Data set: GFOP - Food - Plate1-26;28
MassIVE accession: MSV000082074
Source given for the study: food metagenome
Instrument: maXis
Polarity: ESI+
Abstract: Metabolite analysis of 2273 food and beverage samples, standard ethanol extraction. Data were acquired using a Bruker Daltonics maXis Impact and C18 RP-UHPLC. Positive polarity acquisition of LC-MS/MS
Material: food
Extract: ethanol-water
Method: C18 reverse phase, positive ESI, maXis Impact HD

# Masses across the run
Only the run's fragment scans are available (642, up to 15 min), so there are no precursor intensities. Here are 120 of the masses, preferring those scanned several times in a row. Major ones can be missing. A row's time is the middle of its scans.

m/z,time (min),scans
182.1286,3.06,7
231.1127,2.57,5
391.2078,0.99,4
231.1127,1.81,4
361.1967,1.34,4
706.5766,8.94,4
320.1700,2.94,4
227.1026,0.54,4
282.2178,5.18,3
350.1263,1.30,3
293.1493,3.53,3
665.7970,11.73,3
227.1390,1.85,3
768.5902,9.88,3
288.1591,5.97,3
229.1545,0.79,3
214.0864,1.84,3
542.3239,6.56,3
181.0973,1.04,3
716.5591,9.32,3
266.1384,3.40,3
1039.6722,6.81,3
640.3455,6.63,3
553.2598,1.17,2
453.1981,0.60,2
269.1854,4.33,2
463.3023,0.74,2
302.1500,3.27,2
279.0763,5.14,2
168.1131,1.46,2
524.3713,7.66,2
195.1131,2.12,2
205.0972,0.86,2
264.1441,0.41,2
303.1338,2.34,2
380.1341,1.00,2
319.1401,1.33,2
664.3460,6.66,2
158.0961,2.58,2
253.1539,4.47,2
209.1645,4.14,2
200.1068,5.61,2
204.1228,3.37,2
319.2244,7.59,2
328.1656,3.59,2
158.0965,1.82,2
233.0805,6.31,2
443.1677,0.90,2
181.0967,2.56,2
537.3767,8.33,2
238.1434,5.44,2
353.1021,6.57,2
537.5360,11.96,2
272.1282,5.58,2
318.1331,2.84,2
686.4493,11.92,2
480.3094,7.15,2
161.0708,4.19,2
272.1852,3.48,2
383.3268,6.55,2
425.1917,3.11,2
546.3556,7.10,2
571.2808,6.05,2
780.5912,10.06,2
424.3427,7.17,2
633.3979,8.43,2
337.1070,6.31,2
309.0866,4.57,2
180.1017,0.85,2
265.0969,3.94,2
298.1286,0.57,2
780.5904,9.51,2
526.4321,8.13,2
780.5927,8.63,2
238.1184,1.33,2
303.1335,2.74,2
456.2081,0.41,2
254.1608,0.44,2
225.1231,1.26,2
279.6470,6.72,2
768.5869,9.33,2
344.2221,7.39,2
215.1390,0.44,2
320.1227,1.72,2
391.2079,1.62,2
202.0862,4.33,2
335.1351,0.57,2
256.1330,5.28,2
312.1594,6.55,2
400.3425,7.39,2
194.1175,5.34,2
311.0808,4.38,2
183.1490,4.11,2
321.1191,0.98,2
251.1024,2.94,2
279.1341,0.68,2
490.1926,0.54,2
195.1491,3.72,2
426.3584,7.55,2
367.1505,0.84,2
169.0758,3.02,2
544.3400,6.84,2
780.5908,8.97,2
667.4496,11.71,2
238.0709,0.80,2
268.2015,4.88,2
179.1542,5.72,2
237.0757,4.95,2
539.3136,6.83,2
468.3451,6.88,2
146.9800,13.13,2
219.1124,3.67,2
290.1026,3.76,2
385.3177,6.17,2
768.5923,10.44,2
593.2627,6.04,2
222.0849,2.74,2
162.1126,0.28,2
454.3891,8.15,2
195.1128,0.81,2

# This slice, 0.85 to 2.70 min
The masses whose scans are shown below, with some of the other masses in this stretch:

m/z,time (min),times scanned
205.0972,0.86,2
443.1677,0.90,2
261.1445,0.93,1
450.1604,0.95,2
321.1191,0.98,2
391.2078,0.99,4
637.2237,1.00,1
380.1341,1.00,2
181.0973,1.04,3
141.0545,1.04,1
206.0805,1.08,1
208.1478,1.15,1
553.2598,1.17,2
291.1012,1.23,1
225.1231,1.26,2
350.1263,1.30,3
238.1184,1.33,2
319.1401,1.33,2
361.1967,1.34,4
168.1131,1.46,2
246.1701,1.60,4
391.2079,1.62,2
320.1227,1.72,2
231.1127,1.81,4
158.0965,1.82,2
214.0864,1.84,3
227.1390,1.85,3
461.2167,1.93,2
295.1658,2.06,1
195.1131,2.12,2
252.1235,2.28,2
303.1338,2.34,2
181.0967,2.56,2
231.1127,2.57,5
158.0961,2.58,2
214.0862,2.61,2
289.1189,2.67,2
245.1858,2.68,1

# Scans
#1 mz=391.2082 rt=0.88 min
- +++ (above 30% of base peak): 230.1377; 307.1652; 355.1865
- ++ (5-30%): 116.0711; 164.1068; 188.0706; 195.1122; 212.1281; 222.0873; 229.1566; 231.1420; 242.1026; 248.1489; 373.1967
Ion C17H31N2O8+, likely [M+H]+ of C17H30N2O8; structure open.
Peaks: 116.0711 C5H10NO2+; 164.1068 C10H14NO+; 188.0706 C11H10NO2+; 195.1122 C10H15N2O2+; 212.1281 C11H18NO3+; 242.1026 C11H16NO5+; 248.1489 C11H22NO5+; 307.1652 C16H23N2O4+; 355.1865 C17H27N2O6+; 373.1967 C17H29N2O7+
Structure candidates for C17H30N2O8 [M+H]+, most likely first: CC(C)CC(NCC(=O)C(O)C(O)C(O)CO)C(=O)N1CCCC1C(=O)O (in silico) 17%; CCC(C)C(NCC(=O)C(O)C(O)C(O)CO)C(=O)N1CCCC1C(=O)O (in silico) 3%; none of these 80%

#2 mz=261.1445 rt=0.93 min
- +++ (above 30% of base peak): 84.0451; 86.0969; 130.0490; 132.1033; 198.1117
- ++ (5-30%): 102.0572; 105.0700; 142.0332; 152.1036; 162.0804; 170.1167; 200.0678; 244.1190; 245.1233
Ion C11H21N2O5+, likely [M+H]+ of C11H20N2O5; structure open. Likely class: Carboxylic acids and derivatives. A better scan would help confirm this.
Peaks: 84.0451 C4H6NO+; 86.0969 C5H12N+; 105.0700 C8H9+; 130.0490 C5H8NO3+; 170.1167 C9H16NO2+; 198.1117 C10H16NO3+; 244.1190 C11H18NO5+
Structure candidates for C11H20N2O5 [M+H]+, most likely first: gamma-Glutamylleucine, CC(C)CC(NC(=O)CCC(N)C(=O)O)C(=O)O 7%; gamma-Glu-Ile, CCC(C)C(NC(=O)CCC(N)C(=O)O)C(=O)O 7%; 2-[[(4S)-4-amino-4-carboxybutanoyl]amino]hexanoic acid, CCCCC(NC(=O)CCC(N)C(=O)O)C(=O)O 3%; none of these 83%

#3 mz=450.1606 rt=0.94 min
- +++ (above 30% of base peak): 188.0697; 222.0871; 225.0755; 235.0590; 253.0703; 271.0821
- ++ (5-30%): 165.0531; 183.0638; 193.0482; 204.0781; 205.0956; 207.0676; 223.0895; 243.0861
Not annotated.

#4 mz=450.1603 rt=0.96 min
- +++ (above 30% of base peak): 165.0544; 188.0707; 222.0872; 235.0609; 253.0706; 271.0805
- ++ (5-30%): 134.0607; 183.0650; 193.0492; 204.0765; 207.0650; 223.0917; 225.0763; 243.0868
Composition C18H28NO12+; not identified further.
Peaks: 165.0544 C9H9O3+; 183.0650 C9H11O4+; 188.0707 C11H10NO2+; 193.0492 C10H9O4+; 207.0650 C11H11O4+; 225.0763 C11H13O5+; 235.0609 C12H11O5+; 243.0868 C11H15O6+; 253.0706 C12H13O6+; 271.0805 C12H15O7+

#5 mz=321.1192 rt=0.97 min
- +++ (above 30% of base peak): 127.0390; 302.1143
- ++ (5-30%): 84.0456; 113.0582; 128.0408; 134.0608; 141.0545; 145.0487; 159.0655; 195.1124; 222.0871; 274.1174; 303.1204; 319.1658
Precursor loses C6H10O5 to 159.0655. Fragments with one fitting formula: 159.0655 C7H11O4+, 141.0545 C7H9O3+, 127.0390 C6H7O3+.

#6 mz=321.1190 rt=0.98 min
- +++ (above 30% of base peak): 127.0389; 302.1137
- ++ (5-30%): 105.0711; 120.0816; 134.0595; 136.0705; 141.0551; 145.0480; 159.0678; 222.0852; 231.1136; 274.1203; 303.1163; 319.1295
Precursor loses C6H12O6 to 141.0551. Fragments with one fitting formula: 141.0551 C7H9O3+, 127.0389 C6H7O3+.

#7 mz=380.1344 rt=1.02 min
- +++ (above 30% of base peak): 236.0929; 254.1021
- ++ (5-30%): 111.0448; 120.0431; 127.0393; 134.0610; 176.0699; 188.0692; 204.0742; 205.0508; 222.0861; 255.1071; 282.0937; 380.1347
Tentative composition C18H22NO8+.
Peaks: 111.0448 C6H7O2+; 127.0393 C6H7O3+; 134.0610 C8H8NO+; 176.0699 C10H10NO2+; 254.1021 C12H16NO5+; 380.1347 C18H22NO8+ (precursor)

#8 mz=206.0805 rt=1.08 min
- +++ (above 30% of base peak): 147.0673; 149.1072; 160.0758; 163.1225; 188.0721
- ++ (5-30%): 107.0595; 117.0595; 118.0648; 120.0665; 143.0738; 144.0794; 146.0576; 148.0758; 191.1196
Composition C11H12NO3+; not identified further.

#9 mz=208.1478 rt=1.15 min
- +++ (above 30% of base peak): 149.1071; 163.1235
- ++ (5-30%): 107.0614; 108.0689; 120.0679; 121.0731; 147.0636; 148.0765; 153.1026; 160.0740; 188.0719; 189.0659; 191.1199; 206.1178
Unknown.

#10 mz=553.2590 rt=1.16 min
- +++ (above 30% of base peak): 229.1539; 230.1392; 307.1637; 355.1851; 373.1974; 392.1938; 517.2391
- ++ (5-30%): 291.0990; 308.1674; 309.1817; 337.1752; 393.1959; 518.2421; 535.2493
Tentative composition C23H41N2O13+.
Peaks: 229.1539 C11H21N2O3+; 230.1392 C11H20NO4+; 309.1817 C16H25N2O4+; 355.1851 C17H27N2O6+; 373.1974 C17H29N2O7+; 392.1938 C20H28N2O6+•; 517.2391 C23H37N2O11+; 535.2493 C23H39N2O12+

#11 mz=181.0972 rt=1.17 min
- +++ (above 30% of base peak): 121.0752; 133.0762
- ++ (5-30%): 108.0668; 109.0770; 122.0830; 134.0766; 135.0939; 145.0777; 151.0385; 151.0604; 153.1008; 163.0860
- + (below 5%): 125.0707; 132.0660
Tentative composition C9H13N2O2+. This spectrum alone may not be enough to confirm it.
Peaks: 109.0770 C6H9N2+; 121.0752 C7H9N2+; 122.0830 C7H10N2+•; 125.0707 C6H9N2O+; 133.0762 C8H9N2+; 163.0860 C9H11N2O+

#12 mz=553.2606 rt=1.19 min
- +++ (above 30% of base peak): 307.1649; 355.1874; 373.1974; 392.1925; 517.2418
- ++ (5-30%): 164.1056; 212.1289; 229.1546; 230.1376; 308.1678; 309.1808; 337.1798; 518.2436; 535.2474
Tentative composition C23H41N2O13+.

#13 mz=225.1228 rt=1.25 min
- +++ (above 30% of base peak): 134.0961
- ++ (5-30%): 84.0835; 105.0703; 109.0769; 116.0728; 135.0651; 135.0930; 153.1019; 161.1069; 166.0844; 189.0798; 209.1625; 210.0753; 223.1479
Composition C11H17N2O3+; not identified further. A better scan would help confirm this.
Peaks: 105.0703 C8H9+; 109.0769 C6H9N2+; 134.0961 C9H12N+; 153.1019 C8H13N2O+; 161.1069 C10H13N2+

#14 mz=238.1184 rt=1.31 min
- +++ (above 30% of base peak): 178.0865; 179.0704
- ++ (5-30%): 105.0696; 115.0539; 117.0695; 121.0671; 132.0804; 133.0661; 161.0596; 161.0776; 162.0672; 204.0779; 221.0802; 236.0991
Tentative formulas, best first: C11H16N3O3+, score 0.59. Top candidate: [M+H]+ of C11H15N3O3. Under C11H16N3O3+: fragment formulas: 179.0704 C10H11O3+, 178.0865 C10H12NO2+, 161.0596 C10H9O2+, 132.0804 C9H10N+, 117.0695 C9H9+, 115.0539 C9H7+, 105.0696 C8H9+.

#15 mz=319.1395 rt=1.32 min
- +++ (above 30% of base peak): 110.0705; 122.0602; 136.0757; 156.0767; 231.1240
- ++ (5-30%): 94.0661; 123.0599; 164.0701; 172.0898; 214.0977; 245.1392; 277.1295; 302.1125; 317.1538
Tentative composition C15H19N4O4+.
Peaks: 94.0661 C6H8N+; 110.0705 C5H8N3+; 122.0602 C7H8NO+; 136.0757 C8H10NO+; 156.0767 C6H10N3O2+; 164.0701 C9H10NO2+; 214.0977 C12H12N3O+; 231.1240 C12H15N4O+; 245.1392 C13H17N4O+; 277.1295 C13H17N4O3+; 302.1125 C15H16N3O4+

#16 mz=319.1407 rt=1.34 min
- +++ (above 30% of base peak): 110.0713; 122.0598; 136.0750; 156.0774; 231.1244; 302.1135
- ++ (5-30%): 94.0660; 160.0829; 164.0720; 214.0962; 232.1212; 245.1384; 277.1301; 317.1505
Tentative composition C15H19N4O4+. Likely class: Carboxylic acids and derivatives.
Peaks: 94.0660 C6H8N+; 110.0713 C5H8N3+; 122.0598 C7H8NO+; 136.0750 C8H10NO+; 156.0774 C6H10N3O2+; 231.1244 C12H15N4O+; 232.1212 C13H16N2O2+•; 277.1301 C13H17N4O3+; 302.1135 C15H16N3O4+

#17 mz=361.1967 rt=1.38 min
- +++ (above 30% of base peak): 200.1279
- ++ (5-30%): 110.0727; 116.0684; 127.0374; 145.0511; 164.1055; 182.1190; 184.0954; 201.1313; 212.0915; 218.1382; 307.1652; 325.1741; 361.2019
Tentative composition C16H29N2O7+. A better scan would help confirm this.
Peaks: 200.1279 C10H18NO3+; 212.0915 C10H14NO4+; 218.1382 C10H20NO4+; 307.1652 C16H23N2O4+

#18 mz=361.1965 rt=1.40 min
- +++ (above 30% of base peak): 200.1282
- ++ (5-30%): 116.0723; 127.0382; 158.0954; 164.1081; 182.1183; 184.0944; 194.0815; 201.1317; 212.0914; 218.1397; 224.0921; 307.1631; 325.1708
Composition C16H29N2O7+; not identified further. A better scan would help confirm this.
Peaks: 127.0382 C6H7O3+; 182.1183 C10H16NO2+; 194.0815 C10H12NO3+; 200.1282 C10H18NO3+; 212.0914 C10H14NO4+; 218.1397 C10H20NO4+

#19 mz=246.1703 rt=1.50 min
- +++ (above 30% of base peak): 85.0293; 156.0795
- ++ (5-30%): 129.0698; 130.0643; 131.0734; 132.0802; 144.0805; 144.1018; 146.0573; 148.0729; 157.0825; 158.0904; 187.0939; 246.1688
Tentative composition C12H24NO4+.
Peaks: 85.0293 C4H5O2+; 129.0698 C10H9+; 130.0643 C9H8N+; 132.0802 C9H10N+; 144.0805 C10H10N+; 144.1018 C7H14NO2+; 246.1688 C12H24NO4+ (precursor)

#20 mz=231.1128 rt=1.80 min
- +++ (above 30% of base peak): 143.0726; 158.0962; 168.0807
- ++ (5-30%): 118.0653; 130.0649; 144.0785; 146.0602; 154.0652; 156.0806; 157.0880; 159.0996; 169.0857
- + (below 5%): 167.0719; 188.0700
Tetrahydroharman-3-carboxylic acid, C13H14N2O2, [M+H]+, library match (level 2). SMILES CC1NC(C(=O)O)Cc2c1[nH]c1ccccc21.
Peaks: 118.0653 C8H8N+; 130.0649 C9H8N+ indolylmethyl (quinolinium); 143.0726 C10H9N+•; 146.0602 C9H8NO+; 154.0652 C11H8N+; 156.0806 C11H10N+; 157.0880 C11H11N+•; 158.0962 C11H12N+; 168.0807 C12H10N+; 188.0700 C11H10NO2+

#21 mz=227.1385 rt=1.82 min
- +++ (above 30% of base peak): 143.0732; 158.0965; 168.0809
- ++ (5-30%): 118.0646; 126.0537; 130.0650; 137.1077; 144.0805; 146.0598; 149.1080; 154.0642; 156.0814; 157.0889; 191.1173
Tentative composition C11H19N2O3+. This spectrum alone may not be enough to confirm it.

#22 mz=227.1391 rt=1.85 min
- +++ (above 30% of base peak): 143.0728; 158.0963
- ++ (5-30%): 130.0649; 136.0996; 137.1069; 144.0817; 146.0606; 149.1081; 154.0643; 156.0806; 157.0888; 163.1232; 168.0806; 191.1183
Ion C11H19N2O3+, likely [M+H]+ of C11H18N2O3; structure open. This spectrum alone may not be enough to confirm it.
Peaks: 130.0649 C9H8N+; 137.1069 C8H13N2+; 143.0728 C10H9N+•; 144.0817 C10H10N+; 146.0606 C9H8NO+; 149.1081 C9H13N2+; 156.0806 C11H10N+; 157.0888 C11H11N+•; 163.1232 C10H15N2+; 191.1183 C11H15N2O+

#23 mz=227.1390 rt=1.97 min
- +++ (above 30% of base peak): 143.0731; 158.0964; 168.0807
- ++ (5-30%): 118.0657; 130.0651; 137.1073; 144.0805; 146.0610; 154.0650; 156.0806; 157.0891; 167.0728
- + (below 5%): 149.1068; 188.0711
Tentative composition C11H19N2O3+. This spectrum alone may not be enough to confirm it.

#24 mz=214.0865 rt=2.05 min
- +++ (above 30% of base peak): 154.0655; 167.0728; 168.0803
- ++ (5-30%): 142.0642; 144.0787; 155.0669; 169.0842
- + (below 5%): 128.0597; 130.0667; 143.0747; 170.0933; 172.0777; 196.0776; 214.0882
This mass peaks at the same time as that of scan 20, and together they fit one molecule, C13H14N2O2, as [M+H]+ there and [M+H-NH3]+ here. That would make the ion C13H12NO2+.
Peaks: 154.0655 C11H8N+; 167.0728 C12H9N+•; 168.0803 C12H10N+; 214.0882 C13H12NO2+ (precursor)

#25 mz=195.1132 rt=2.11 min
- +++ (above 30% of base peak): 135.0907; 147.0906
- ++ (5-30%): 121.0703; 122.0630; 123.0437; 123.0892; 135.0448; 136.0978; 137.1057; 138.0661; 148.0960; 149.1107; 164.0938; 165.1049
Tentative composition C10H15N2O2+. This spectrum alone may not be enough to confirm it.

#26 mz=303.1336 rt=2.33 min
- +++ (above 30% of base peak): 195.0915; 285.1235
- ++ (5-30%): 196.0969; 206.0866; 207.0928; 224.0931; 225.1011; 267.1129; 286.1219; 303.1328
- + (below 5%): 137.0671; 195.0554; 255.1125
[M+H]+ of C16H18N2O4; best candidate, uncertain: Aspergillspin B, OCC(O)C(O)CC(O)c1nccc2c1[nH]c1ccccc12.
Peaks: 195.0915 C13H11N2+; 267.1129 C16H15N2O2+; 285.1235 C16H17N2O3+; 303.1328 C16H19N2O4+ (precursor)
Structure candidates for C16H18N2O4 [M+H]+, most likely first: Aspergillspin B, OCC(O)C(O)CC(O)c1nccc2c1[nH]c1ccccc12 63%; none of these 37%

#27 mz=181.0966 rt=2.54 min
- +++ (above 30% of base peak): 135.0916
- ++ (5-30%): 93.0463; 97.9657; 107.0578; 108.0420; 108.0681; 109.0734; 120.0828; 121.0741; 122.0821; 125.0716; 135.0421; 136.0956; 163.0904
Tentative composition C9H13N2O2+. This spectrum alone may not be enough to confirm it.
Peaks: 108.0681 C6H8N2+•; 125.0716 C6H9N2O+; 135.0916 C8H11N2+

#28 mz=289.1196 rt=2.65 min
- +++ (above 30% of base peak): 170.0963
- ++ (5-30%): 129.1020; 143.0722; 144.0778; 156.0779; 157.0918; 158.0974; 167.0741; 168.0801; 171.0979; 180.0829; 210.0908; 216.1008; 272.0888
Fragments with one fitting formula: 170.0963 C12H12N+, 129.1020 C6H13N2O+.

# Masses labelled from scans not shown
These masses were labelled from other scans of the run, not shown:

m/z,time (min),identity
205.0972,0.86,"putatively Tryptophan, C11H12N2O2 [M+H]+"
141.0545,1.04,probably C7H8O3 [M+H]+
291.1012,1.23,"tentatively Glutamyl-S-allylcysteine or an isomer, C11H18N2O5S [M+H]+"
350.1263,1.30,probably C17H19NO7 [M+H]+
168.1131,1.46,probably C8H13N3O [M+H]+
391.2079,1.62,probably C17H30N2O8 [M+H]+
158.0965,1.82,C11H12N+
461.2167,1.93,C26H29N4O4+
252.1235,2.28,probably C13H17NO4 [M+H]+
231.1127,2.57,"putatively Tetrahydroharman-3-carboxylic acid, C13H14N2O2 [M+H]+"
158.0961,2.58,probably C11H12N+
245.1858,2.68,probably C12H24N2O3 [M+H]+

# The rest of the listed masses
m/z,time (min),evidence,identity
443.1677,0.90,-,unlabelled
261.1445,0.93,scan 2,probably C11H20N2O5 [M+H]+
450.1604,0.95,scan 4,C18H28NO12+
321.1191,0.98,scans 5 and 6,unlabelled
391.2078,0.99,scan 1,probably C17H30N2O8 [M+H]+
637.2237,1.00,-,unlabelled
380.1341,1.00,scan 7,tentatively C18H22NO8+
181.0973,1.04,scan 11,tentatively C9H13N2O2+
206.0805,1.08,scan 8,probably C11H12NO3+
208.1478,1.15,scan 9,unlabelled
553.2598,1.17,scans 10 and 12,tentatively C23H41N2O13+
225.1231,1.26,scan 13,probably C11H17N2O3+
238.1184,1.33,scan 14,unlabelled
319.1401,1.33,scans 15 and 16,tentatively C15H19N4O4+
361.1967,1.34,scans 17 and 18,tentatively C16H29N2O7+
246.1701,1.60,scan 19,tentatively C12H24NO4+
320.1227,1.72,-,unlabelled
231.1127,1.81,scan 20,"putatively Tetrahydroharman-3-carboxylic acid, C13H14N2O2 [M+H]+"
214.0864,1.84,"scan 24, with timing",probably [M+H-NH3]+ of the molecule that gives 231.1127 (putatively Tetrahydroharman-3-carboxylic acid)
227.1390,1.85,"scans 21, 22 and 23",probably C11H18N2O3 [M+H]+
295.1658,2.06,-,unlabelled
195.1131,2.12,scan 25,tentatively C10H15N2O2+
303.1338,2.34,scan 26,"tentatively Aspergillspin B, C16H18N2O4 [M+H]+"
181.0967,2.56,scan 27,tentatively C9H13N2O2+
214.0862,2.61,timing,probably [M+H-NH3]+ of the molecule that gives 231.1127 (putatively Tetrahydroharman-3-carboxylic acid)
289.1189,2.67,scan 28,unlabelled

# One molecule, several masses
- At 1.81 min, 2 masses probably come from one molecule, putatively Tetrahydroharman-3-carboxylic acid (C13H14N2O2): 231.1127 [M+H]+ and 214.0864 [M+H-NH3]+.
- At 2.57 min, 2 masses probably come from one molecule, putatively Tetrahydroharman-3-carboxylic acid (C13H14N2O2): 231.1127 [M+H]+ and 214.0862 [M+H-NH3]+.